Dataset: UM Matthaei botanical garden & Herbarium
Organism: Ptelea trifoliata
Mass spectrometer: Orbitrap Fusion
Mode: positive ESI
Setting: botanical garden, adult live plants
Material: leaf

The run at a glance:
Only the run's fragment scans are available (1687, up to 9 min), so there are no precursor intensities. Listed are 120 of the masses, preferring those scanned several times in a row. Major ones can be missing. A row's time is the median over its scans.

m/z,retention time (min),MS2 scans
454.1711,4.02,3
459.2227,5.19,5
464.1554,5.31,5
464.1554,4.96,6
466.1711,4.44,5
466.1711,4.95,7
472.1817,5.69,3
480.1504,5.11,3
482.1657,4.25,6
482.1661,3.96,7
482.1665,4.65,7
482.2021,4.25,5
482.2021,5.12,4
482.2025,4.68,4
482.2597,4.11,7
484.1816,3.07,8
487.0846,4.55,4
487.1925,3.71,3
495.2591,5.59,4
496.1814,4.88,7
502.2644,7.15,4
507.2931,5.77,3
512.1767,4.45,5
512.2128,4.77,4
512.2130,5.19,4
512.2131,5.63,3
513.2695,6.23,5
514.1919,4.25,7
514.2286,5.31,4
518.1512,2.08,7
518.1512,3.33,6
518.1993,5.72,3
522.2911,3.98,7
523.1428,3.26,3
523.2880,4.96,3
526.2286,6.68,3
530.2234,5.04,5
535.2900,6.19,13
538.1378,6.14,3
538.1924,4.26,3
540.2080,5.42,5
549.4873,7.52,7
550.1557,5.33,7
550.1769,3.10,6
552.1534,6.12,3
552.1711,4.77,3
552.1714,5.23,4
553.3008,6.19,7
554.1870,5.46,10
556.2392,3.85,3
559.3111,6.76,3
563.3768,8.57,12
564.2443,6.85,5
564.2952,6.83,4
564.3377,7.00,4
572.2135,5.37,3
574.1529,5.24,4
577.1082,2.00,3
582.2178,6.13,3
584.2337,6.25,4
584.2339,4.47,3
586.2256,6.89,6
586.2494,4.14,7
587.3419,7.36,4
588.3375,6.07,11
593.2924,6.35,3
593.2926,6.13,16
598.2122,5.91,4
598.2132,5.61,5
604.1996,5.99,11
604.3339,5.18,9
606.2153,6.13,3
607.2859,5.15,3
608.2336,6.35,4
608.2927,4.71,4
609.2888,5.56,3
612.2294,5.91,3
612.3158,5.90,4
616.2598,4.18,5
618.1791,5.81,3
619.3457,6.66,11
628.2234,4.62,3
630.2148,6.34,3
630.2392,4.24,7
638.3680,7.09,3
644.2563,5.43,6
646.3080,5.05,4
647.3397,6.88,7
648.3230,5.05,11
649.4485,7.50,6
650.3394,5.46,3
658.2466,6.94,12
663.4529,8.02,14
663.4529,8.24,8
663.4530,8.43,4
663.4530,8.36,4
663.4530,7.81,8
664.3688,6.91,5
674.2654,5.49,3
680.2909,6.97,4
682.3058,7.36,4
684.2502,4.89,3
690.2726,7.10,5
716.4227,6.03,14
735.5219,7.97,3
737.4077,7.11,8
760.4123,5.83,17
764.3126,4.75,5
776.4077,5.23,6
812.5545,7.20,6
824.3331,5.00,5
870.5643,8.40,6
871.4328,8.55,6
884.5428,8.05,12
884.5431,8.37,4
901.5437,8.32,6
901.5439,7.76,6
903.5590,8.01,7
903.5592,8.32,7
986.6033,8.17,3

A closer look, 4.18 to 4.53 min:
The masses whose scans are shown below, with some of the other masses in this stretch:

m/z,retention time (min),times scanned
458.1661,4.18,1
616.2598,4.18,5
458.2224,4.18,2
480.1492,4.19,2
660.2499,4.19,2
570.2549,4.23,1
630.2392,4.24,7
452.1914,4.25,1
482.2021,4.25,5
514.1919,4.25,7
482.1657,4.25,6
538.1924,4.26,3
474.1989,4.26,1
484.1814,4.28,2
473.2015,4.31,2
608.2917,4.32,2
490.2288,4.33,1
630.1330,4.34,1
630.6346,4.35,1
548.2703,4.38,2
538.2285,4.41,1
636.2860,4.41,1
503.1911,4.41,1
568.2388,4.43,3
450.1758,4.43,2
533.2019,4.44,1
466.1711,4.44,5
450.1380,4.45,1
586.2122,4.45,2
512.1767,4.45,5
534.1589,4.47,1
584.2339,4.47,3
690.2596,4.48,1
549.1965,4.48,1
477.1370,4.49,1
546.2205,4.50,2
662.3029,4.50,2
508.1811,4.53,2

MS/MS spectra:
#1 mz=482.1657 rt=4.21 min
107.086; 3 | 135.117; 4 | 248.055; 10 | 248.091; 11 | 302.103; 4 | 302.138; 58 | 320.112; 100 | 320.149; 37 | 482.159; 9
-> Composition C22H28NO11+; not identified further. (p = 0.99)

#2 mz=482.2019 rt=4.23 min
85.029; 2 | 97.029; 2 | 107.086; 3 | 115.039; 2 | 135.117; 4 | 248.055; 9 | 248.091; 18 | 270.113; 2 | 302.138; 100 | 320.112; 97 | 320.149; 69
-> Likely formula C23H31NO10 ([M+H]+, ion C23H32NO10+). (p = 0.90)

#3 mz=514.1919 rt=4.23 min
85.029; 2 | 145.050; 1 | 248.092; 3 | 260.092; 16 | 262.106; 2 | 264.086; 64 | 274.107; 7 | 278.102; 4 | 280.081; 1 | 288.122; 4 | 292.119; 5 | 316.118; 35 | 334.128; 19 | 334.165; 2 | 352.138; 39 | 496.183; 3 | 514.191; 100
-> Peaks explained: 352.138 C17H22NO7+, 264.086 C13H14NO5+. Likely formula C23H31NO12 ([M+H]+, ion C23H32NO12+). (p = 0.89) Class: Quinolines and derivatives.

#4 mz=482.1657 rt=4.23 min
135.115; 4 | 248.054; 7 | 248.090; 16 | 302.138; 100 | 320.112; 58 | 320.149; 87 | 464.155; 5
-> Likely formula C22H27NO11 ([M+H]+, ion C22H28NO11+). (p = 0.85)

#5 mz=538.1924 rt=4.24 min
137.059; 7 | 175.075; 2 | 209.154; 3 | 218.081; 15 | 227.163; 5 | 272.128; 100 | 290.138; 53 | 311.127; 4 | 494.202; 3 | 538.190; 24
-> Assigned product ions: 290.138 C16H20NO4+, 272.128 C16H18NO3+, 218.081 C12H12NO3+. Likely formula C25H31NO12 ([M+H]+, ion C25H32NO12+). (p = 0.95) Class: Quinolines and derivatives.

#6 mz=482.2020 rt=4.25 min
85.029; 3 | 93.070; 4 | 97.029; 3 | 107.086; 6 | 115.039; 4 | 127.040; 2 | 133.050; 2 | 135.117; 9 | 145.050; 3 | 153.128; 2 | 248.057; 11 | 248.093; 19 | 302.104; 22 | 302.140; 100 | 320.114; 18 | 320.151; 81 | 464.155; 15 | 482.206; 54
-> Fragments: 320.151 C17H22NO5+, 302.140 C17H20NO4+. Likely formula C23H31NO10 ([M+H]+, ion C23H32NO10+). (p = 0.90)

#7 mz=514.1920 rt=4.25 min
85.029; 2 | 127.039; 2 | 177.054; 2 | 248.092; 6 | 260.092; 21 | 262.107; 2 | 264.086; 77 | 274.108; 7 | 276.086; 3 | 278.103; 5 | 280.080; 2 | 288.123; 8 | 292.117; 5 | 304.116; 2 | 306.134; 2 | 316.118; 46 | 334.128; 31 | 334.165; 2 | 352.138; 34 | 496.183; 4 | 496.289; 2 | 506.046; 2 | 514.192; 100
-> Composition C23H32NO12+; not identified further. (p = 0.93)

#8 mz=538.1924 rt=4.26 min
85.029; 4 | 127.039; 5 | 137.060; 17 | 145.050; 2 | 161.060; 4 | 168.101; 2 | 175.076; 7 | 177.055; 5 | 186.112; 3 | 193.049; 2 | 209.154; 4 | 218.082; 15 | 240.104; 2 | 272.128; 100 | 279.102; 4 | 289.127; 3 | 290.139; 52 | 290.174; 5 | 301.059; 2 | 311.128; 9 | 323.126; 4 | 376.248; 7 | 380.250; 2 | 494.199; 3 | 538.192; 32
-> Likely formula C25H31NO12 ([M+H]+, ion C25H32NO12+). (p = 0.94) Class: Quinolines and derivatives.

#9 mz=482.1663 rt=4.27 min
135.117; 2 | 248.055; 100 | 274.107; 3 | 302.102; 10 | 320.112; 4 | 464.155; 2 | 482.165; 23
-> Best ion formula, uncertain: C22H28NO11+. (p = 0.81)

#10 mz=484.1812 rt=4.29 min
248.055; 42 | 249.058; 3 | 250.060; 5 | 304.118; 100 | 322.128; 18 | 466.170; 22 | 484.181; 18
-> Likely formula C22H29NO11 ([M+H]+, ion C22H30NO11+). (p = 0.97)

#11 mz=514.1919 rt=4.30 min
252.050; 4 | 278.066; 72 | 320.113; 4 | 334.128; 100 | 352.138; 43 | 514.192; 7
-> Peaks explained: 352.138 C17H22NO7+, 334.128 C17H20NO6+, 278.066 C13H12NO6+. Best ion formula, uncertain: C23H32NO12+. (p = 0.69)

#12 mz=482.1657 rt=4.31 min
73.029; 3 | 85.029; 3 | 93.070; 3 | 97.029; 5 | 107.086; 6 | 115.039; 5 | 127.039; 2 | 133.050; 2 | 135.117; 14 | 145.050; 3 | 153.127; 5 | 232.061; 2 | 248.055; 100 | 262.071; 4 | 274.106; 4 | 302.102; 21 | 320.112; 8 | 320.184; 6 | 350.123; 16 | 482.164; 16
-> Assigned ions: 302.102 C16H16NO5+, 248.055 C12H10NO5+. Best ion formula, uncertain: C22H28NO11+. (p = 0.81)

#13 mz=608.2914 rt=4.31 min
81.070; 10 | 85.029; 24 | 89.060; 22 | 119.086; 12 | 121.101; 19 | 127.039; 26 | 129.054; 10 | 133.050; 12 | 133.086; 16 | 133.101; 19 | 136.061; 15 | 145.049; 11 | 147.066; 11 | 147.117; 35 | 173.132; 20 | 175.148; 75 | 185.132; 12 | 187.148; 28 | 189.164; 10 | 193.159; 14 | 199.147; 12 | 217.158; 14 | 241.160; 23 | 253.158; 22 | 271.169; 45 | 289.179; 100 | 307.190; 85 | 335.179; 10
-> Peaks explained: 307.190 C18H27O4+, 289.179 C18H25O3+, 271.169 C18H23O2+, 175.148 C13H19+. Likely formula C27H42O14 ([M+NH4]+, ion C27H46NO14+). (p = 0.88)

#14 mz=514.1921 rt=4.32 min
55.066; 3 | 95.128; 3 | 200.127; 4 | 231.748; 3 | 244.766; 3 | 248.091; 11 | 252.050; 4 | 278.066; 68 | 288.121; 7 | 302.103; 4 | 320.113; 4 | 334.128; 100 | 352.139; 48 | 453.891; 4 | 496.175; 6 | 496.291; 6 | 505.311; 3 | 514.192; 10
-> Assigned ions: 352.139 C17H22NO7+, 334.128 C17H20NO6+, 278.066 C13H12NO6+, 252.050 C11H10NO6+, 248.091 C13H14NO4+. Best ion formula, uncertain: C23H32NO12+. (p = 0.69)

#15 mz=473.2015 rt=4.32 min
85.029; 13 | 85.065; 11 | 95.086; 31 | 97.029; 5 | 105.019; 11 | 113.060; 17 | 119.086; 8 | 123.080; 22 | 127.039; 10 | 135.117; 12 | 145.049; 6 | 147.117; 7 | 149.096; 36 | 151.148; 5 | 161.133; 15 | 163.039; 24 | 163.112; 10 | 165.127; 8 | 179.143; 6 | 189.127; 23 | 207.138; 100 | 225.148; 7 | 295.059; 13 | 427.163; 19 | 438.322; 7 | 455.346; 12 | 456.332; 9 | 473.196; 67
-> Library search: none. Tentative formulas, best first: C22H33O11+ 0.83. The first would be C22H32O11 as [M+H]+. Under C22H33O11+: assigned ions: 207.138 C13H19O2+, 149.096 C10H13O+. Neutral losses: C12H20O10 to 149.096.

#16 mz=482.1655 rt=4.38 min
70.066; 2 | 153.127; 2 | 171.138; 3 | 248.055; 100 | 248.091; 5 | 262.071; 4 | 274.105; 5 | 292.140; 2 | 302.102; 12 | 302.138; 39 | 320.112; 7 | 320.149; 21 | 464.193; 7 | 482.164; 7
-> Likely formula C22H27NO11 ([M+H]+, ion C22H28NO11+). (p = 0.83)

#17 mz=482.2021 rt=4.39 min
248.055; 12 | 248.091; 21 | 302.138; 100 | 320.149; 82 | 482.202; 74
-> Composition C23H32NO10+; not identified further. (p = 1.00) Class: Quinolines and derivatives.

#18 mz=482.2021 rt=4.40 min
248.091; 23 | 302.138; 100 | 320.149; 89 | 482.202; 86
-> Likely formula C23H31NO10 ([M+H]+, ion C23H32NO10+). (p = 0.92) Class: Quinolines and derivatives.

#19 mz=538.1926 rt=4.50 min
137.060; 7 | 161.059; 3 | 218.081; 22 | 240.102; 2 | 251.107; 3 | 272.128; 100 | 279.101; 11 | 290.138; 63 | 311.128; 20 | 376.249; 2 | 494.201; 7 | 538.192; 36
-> Likely formula C25H31NO12 ([M+H]+, ion C25H32NO12+). (p = 0.95) Class: Quinolines and derivatives.

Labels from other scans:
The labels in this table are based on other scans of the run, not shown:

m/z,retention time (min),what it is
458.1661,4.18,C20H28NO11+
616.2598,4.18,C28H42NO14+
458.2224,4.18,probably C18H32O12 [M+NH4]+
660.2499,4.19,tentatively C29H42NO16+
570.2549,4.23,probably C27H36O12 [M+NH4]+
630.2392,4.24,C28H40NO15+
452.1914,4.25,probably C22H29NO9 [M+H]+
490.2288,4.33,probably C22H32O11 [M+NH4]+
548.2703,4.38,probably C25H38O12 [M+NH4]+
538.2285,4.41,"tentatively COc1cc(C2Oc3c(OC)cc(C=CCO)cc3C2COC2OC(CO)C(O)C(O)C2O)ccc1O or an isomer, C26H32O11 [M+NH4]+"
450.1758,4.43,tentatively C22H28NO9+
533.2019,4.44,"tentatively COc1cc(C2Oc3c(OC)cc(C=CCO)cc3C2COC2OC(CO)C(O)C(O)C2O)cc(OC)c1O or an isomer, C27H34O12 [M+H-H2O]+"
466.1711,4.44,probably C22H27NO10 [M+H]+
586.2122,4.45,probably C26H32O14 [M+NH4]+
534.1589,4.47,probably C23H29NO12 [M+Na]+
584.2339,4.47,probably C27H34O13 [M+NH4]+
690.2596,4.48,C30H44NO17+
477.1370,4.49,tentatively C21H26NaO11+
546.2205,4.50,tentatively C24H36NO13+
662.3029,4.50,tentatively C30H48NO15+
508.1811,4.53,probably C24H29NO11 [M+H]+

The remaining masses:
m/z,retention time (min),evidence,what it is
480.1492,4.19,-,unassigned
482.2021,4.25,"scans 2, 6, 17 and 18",probably C23H31NO10 [M+H]+
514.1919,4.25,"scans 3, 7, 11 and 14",probably C23H31NO12 [M+H]+
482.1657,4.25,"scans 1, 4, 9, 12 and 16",probably C22H27NO11 [M+H]+
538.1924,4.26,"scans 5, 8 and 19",probably C25H31NO12 [M+H]+
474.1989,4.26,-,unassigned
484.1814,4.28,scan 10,probably C22H29NO11 [M+H]+
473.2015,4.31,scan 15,unassigned
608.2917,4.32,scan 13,probably C27H42O14 [M+NH4]+
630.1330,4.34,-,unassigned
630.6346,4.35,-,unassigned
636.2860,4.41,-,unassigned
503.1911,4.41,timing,probably [M+H-H2O]+ of the molecule that gives 538.2285 (C26H32O11)
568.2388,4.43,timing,probably [M+NH4]+ of the molecule that gives 533.2019 (C27H34O12)
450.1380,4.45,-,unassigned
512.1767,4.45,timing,probably [M+H]+ of the molecule that gives 534.1589 (C23H29NO12)
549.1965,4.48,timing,probably [M+H-H2O]+ of the molecule that gives 584.2339 (C27H34O13)

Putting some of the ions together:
- At 4.41 min, 2 masses probably come from one molecule, tentatively COc1cc(C2Oc3c(OC)cc(C=CCO)cc3C2COC2OC(CO)C(O)C(O)C2O)ccc1O or an isomer (C26H32O11): 538.2285 [M+NH4]+ and 503.1911 [M+H-H2O]+.
- At 4.44 min, 2 masses probably come from one molecule, tentatively COc1cc(C2Oc3c(OC)cc(C=CCO)cc3C2COC2OC(CO)C(O)C(O)C2O)cc(OC)c1O or an isomer (C27H34O12): 533.2019 [M+H-H2O]+ and 568.2388 [M+NH4]+.
- At 4.47 min, 2 masses probably come from one molecule, C23H29NO12: 534.1589 [M+Na]+ and 512.1767 [M+H]+.
- At 4.47 min, 2 masses probably come from one molecule, C27H34O13: 584.2339 [M+NH4]+ and 549.1965 [M+H-H2O]+.